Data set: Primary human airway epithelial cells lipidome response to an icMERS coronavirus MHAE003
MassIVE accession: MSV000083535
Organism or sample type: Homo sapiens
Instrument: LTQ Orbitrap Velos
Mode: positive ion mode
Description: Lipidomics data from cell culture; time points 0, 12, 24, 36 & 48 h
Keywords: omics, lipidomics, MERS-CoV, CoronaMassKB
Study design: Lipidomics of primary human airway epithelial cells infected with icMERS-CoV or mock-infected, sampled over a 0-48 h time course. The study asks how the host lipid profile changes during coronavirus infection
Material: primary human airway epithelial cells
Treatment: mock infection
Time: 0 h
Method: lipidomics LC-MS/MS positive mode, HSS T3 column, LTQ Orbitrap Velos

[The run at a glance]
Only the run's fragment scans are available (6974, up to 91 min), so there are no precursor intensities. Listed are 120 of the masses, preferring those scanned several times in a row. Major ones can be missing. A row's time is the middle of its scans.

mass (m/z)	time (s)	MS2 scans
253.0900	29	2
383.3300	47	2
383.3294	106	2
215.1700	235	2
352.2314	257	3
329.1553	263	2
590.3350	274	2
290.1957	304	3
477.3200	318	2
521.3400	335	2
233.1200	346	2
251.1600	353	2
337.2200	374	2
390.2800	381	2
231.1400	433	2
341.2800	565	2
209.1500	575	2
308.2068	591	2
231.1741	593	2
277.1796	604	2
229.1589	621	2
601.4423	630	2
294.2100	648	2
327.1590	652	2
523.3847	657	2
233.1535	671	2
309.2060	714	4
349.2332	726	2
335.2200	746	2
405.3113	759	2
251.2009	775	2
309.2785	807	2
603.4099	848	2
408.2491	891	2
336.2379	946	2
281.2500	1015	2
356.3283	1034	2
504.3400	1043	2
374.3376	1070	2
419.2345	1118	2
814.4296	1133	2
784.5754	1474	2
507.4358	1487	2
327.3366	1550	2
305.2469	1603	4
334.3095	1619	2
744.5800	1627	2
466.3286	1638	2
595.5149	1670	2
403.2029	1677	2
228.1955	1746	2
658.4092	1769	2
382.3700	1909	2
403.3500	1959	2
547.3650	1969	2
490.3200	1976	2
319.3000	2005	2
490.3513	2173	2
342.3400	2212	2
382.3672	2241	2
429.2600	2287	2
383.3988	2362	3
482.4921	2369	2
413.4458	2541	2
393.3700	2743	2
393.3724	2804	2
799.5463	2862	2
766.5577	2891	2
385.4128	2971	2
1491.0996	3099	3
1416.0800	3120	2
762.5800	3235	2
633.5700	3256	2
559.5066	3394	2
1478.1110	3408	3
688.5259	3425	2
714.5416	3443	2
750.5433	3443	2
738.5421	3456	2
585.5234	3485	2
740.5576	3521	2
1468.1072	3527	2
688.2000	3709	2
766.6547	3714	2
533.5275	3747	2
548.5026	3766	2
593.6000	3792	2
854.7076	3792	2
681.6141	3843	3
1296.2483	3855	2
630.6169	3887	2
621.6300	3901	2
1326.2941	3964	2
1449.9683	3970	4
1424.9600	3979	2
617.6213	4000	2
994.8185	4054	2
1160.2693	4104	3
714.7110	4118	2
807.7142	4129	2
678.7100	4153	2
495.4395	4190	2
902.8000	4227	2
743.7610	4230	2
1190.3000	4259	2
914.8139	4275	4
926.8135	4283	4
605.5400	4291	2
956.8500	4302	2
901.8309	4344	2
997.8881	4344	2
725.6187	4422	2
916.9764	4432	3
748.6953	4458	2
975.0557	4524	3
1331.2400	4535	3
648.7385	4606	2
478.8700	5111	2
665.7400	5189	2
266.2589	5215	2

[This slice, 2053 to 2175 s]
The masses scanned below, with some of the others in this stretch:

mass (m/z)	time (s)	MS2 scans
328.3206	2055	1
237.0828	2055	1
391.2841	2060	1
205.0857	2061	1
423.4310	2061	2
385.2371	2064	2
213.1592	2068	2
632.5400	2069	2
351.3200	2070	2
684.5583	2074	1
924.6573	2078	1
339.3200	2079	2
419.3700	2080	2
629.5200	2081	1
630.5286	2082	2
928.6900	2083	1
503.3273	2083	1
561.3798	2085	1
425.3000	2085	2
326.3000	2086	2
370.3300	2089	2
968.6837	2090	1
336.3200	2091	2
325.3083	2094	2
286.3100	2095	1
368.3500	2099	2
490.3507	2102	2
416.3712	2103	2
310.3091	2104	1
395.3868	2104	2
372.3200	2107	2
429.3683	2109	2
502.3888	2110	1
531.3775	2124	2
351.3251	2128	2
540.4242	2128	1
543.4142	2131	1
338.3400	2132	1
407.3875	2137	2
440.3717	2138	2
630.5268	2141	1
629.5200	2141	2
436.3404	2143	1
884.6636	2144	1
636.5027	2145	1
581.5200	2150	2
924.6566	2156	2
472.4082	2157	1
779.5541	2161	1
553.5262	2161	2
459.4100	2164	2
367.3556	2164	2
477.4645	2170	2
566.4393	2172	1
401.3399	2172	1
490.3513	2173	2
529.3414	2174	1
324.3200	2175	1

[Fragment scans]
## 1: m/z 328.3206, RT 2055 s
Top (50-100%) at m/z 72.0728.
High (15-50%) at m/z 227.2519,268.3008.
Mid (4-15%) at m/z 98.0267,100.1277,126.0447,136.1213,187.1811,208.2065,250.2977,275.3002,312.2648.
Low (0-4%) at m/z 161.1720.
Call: Ion formula probably C20H42NO2+.

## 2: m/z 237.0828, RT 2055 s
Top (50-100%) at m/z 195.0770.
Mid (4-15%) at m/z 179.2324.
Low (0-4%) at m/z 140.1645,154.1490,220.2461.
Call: Likely inorganic or metal-containing ion. A better scan would help confirm this.

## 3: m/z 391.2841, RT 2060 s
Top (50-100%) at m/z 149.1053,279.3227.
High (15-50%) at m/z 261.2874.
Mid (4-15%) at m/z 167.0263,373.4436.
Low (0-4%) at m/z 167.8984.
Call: Ion formula probably C24H39O4+. A better scan would help confirm this. Some main peaks are unassigned, so the spectrum may be mixed.

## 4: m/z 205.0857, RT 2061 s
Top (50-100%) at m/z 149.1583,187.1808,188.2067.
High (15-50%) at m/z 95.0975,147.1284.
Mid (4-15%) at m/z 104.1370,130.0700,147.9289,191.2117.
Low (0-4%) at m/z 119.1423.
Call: Ion formula probably C12H13O3+. A better scan would help confirm this. Some main peaks are unassigned, so the spectrum may be mixed.

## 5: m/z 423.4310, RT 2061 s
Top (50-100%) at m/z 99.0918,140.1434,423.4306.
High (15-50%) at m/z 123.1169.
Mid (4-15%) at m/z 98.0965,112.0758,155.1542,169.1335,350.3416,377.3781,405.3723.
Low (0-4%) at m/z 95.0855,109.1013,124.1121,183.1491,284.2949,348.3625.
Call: Tentatively N-(2,2,6,6-tetramethylpiperidin-4-yl)octadecanamide, CCCCCCCCCCCCCCCCCC(=O)NC1CC(C)(C)NC(C)(C)C1 or a related isomer (C27H54N2O, [M+H]+).
Assigned peaks:
423.4306 C27H55N2O+ precursor
377.3781 C26H49O+ (loss of CH6N2)
350.3416 C23H44NO+ (loss of C4H11N)
169.1335 C9H17N2O+
155.1542 C9H19N2+
140.1434 C9H18N+
123.1169 C9H15+
112.0758 C6H10NO+
99.0918 C5H11N2+
98.0965 C6H12N+

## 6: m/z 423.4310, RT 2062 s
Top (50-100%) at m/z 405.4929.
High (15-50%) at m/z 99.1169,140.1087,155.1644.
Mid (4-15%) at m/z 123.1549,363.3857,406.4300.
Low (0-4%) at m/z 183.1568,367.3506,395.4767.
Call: Ion formula probably C27H55N2O+. A better scan would help confirm this. Some main peaks are unassigned, so the spectrum may be mixed.

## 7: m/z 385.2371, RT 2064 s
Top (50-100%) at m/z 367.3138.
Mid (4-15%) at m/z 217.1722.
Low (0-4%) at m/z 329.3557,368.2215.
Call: Composition C24H33O4+; not identified further. A better scan would help confirm this. Some main peaks are unassigned, so the spectrum may be mixed.

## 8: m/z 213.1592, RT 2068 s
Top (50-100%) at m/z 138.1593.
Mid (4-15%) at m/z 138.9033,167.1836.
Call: Ion formula probably C11H21N2O2+. Some main peaks are unassigned, so the spectrum may be mixed.

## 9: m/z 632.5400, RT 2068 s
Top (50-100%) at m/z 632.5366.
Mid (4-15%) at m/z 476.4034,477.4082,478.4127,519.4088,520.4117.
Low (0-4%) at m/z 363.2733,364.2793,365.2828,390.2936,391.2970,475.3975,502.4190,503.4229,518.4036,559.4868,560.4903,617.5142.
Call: Likely inorganic or metal-containing ion. A better scan would help confirm this.

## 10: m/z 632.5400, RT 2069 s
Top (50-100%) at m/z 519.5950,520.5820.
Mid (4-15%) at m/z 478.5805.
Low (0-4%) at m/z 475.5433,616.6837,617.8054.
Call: Likely inorganic or metal-containing ion. A better scan would help confirm this.

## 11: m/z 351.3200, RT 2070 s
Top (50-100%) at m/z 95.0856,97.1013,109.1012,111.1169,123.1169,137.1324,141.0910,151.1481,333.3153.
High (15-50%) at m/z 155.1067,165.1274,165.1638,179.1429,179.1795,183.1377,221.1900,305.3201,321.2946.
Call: Low-mass fragments fit 151.1481 C11H19+, 137.1324 C10H17+, 123.1169 C9H15+, 111.1169 C8H15+, 109.1012 C8H13+, 97.1013 C7H13+, 95.0856 C7H11+.

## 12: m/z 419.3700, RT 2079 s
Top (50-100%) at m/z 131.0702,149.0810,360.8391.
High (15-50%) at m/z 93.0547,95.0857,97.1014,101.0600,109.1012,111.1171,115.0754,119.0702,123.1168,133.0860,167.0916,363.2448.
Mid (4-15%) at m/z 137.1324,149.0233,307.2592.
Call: Ion C24H51O5+, likely [M+H]+ of C24H50O5; structure open.
Assigned peaks:
167.0916 C6H15O5+
149.0810 C6H13O4+
137.1324 C10H17+
131.0702 C6H11O3+
123.1168 C9H15+
119.0702 C5H11O3+
115.0754 C6H11O2+
111.1171 C8H15+
109.1012 C8H13+
101.0600 C5H9O2+
97.1014 C7H13+
95.0857 C7H11+
93.0547 C3H9O3+
Possible structures for C24H50O5 [M+H]+ (probability):
CC(C)CCCCCCCCCCCCCCCOCC(O)COCC(O)CO: 0.19
3-(2-hydroxy-3-octadecoxypropoxy)propane-1,2-diol, CCCCCCCCCCCCCCCCCCOCC(O)COCC(O)CO: 0.09
not listed: 0.72

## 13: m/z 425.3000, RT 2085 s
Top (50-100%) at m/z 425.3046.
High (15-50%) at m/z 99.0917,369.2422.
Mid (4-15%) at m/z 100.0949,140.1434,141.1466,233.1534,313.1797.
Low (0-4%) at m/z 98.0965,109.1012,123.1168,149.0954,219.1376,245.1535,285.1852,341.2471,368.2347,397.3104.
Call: Low-mass fragments fit 140.1434 C9H18N+, 123.1168 C9H15+, 99.0917 C5H11N2+, 98.0965 C6H12N+.

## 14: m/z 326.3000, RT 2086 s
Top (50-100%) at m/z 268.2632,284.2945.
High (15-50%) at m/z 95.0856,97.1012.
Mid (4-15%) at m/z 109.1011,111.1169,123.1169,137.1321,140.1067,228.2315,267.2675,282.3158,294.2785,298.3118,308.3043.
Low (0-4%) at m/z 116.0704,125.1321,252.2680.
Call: Low-mass fragments fit 123.1169 C9H15+, 111.1169 C8H15+, 109.1011 C8H13+, 97.1012 C7H13+, 95.0856 C7H11+.

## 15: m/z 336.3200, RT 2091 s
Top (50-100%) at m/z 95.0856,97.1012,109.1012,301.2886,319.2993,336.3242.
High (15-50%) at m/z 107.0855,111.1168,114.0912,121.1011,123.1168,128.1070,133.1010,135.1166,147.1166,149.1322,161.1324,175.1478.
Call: Low-mass fragments fit 135.1166 C10H15+, 133.1010 C10H13+, 123.1168 C9H15+, 121.1011 C9H13+, 111.1168 C8H15+, 109.1012 C8H13+, 107.0855 C8H11+, 97.1012 C7H13+, 95.0856 C7H11+.

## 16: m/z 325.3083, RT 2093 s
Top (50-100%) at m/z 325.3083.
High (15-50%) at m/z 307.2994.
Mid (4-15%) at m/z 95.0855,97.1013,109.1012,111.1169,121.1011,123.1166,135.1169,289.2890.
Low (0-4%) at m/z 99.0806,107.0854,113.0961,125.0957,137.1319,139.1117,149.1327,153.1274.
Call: Ion C21H41O2+, likely [M+H]+ of C21H40O2; structure open. Class: Fatty Acyls.
Assigned peaks:
325.3083 C21H41O2+ precursor
307.2994 C21H39O+ (loss of H2O)
289.2890 C21H37+ (loss of 2 H2O)
153.1274 C10H17O+
149.1327 C11H17+
139.1117 C9H15O+
137.1319 C10H17+
135.1169 C10H15+
125.0957 C8H13O+
123.1166 C9H15+
121.1011 C9H13+
113.0961 C7H13O+
111.1169 C8H15+
109.1012 C8H13+
107.0854 C8H11+
99.0806 C6H11O+
97.1013 C7H13+
95.0855 C7H11+

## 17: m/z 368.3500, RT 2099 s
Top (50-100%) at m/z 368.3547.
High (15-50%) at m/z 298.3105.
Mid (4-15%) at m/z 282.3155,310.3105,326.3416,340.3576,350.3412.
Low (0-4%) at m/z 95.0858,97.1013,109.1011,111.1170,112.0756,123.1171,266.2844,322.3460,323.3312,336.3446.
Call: Ion formula probably C23H46NO2+. A better scan would help confirm this.
Assigned peaks:
368.3547 C23H46NO2+ precursor
350.3412 C23H44NO+ (loss of H2O)
340.3576 C22H46NO+ (loss of CO)
326.3416 C21H44NO+ (loss of C2H2O)
323.3312 C22H43O+ (loss of CH3NO)
322.3460 C22H44N+ (loss of CH2O2)
310.3105 C20H40NO+ (loss of C3H6O)
298.3105 C19H40NO+ (loss of C4H6O)
282.3155 C19H40N+ (loss of C4H6O2)
109.1011 C8H13+
97.1013 C7H13+
95.0858 C7H11+

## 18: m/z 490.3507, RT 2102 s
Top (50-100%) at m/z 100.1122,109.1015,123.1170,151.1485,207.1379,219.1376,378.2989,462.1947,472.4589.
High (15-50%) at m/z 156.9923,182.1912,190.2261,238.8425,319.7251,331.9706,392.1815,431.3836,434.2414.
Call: Ion formula probably C29H48NO5+.

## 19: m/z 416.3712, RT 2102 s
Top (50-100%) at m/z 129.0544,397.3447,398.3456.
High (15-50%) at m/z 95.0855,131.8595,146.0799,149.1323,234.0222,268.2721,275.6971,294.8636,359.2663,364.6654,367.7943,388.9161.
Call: Ion formula probably C24H50NO4+. A better scan would help confirm this.

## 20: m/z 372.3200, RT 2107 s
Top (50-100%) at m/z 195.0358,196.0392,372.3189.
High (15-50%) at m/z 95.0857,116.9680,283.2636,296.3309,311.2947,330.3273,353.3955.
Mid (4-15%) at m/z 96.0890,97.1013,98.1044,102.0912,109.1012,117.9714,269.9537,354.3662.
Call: Low-mass fragments fit 109.1012 C8H13+, 97.1013 C7H13+, 95.0857 C7H11+.

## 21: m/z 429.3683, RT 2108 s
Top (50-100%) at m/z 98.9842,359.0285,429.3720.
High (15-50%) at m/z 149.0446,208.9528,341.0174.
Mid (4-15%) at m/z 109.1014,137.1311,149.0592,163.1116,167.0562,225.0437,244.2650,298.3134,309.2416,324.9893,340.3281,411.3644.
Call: Likely siloxane background ion.

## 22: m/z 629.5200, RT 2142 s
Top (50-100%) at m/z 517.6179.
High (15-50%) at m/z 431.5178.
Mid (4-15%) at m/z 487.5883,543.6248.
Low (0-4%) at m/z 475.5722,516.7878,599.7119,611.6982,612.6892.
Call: Likely inorganic or metal-containing ion.

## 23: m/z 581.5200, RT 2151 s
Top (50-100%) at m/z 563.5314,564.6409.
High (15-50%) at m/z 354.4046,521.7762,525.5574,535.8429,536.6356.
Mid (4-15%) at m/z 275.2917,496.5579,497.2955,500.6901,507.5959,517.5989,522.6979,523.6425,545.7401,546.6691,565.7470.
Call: Likely inorganic or metal-containing ion.

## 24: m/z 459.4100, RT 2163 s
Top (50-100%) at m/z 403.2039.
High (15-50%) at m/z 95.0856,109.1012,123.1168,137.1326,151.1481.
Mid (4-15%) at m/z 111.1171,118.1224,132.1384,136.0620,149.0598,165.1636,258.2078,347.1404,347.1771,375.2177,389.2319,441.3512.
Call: Low-mass fragments fit 165.1636 C12H21+, 151.1481 C11H19+, 137.1326 C10H17+, 132.1384 C7H18NO+, 123.1168 C9H15+, 111.1171 C8H15+, 109.1012 C8H13+, 95.0856 C7H11+.

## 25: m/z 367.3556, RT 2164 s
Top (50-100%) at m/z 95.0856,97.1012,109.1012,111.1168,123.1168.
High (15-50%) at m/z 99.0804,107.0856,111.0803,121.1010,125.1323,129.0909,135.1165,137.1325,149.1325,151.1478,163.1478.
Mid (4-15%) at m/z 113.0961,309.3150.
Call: Ion C24H47O2+, likely [M+H]+ of C24H46O2; structure open.
Assigned peaks:
309.3150 C21H41O+ (loss of C3H6O)
163.1478 C12H19+
151.1478 C11H19+
149.1325 C11H17+
137.1325 C10H17+
135.1165 C10H15+
129.0909 C7H13O2+
125.1323 C9H17+
123.1168 C9H15+
121.1010 C9H13+
113.0961 C7H13O+
111.1168 C8H15+
111.0803 C7H11O+
109.1012 C8H13+
107.0856 C8H11+
99.0804 C6H11O+
97.1012 C7H13+
95.0856 C7H11+

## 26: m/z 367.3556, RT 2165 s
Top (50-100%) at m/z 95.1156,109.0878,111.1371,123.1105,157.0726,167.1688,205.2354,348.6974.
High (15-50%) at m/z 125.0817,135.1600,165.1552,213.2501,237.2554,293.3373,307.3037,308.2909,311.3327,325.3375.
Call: Composition C24H47O2+; not identified further. A better scan would help confirm this. Some main peaks are unassigned, so the spectrum may be mixed.

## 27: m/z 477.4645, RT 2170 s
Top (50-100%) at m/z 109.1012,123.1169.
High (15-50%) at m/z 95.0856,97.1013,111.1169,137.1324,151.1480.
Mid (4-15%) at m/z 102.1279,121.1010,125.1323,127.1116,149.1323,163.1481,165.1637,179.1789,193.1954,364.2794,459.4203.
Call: Ion formula probably C32H61O2+.
Assigned peaks:
193.1954 C14H25+
179.1789 C13H23+
165.1637 C12H21+
163.1481 C12H19+
151.1480 C11H19+
149.1323 C11H17+
137.1324 C10H17+
127.1116 C8H15O+
125.1323 C9H17+
123.1169 C9H15+
121.1010 C9H13+
111.1169 C8H15+
109.1012 C8H13+
97.1013 C7H13+
95.0856 C7H11+

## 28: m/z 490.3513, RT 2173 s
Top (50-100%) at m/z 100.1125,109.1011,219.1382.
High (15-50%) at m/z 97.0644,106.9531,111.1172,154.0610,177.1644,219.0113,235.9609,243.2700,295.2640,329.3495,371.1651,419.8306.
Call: Ion formula probably C29H48NO5+.
Assigned peaks:
295.2640 C19H35O2+
219.1382 C14H19O2+
177.1644 C13H21+
111.1172 C8H15+
109.1011 C8H13+
100.1125 C6H14N+
97.0644 C6H9O+
Possible structures for C29H44O5 [M+NH4]+ (probability):
CCOC(=O)C(CC(C)C1CCC2C3CCC4=CC(=O)CCC4(C)C3CCC12C)C(=O)OCC: 0.10
not listed: 0.90

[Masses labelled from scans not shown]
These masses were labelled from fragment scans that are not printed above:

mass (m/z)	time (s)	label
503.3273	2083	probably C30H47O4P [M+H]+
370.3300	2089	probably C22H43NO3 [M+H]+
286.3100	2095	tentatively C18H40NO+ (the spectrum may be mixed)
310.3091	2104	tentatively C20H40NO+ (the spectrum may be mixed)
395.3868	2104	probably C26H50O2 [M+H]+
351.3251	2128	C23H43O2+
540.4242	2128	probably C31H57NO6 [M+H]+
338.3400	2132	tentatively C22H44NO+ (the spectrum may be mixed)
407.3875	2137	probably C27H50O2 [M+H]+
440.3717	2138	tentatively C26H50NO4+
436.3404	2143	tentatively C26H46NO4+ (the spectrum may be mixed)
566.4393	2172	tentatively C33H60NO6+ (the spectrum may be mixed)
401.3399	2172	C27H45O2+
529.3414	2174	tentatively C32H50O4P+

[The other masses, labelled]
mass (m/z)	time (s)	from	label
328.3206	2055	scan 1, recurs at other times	tentatively C20H42NO2+ (perhaps background, or a peak's tail)
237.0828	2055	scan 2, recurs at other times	probably an inorganic or metal-containing ion (perhaps background, or a peak's tail)
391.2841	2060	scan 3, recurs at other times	tentatively C24H39O4+ (the spectrum may be mixed) (perhaps background, or a peak's tail)
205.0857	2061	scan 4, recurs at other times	tentatively C12H13O3+ (the spectrum may be mixed) (perhaps background, or a peak's tail)
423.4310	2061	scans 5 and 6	tentatively N-(2,2,6,6-tetramethylpiperidin-4-yl)octadecanamide or an isomer, C27H54N2O [M+H]+, usually a lab contaminant
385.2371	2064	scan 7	probably C24H33O4+ (the spectrum may be mixed)
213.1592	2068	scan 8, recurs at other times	tentatively C11H21N2O2+ (the spectrum may be mixed) (perhaps background, or a peak's tail)
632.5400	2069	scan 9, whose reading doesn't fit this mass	unassigned
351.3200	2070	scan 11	unassigned
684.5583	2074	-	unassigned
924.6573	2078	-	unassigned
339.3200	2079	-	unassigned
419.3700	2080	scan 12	probably C24H50O5 [M+H]+
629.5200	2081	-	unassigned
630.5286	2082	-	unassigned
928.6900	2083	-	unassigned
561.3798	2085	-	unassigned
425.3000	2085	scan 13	unassigned
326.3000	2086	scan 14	unassigned
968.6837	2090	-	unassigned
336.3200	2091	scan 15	unassigned
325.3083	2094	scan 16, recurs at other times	probably C21H40O2 [M+H]+ (perhaps background, or a peak's tail)
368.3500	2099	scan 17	tentatively C23H46NO2+
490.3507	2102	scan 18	tentatively C29H48NO5+
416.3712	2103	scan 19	tentatively C24H50NO4+
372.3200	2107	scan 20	unassigned
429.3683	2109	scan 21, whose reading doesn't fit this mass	unassigned
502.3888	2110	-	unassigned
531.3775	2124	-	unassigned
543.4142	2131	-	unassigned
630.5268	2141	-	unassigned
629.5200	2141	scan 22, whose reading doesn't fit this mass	unassigned
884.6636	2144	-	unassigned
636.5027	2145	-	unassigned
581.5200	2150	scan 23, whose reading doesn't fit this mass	unassigned
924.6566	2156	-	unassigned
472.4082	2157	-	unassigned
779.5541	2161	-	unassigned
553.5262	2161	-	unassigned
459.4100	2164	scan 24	unassigned
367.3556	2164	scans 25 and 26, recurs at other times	probably C24H46O2 [M+H]+ (perhaps background, or a peak's tail)
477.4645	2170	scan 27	tentatively C32H61O2+
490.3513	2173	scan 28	tentatively C29H48NO5+
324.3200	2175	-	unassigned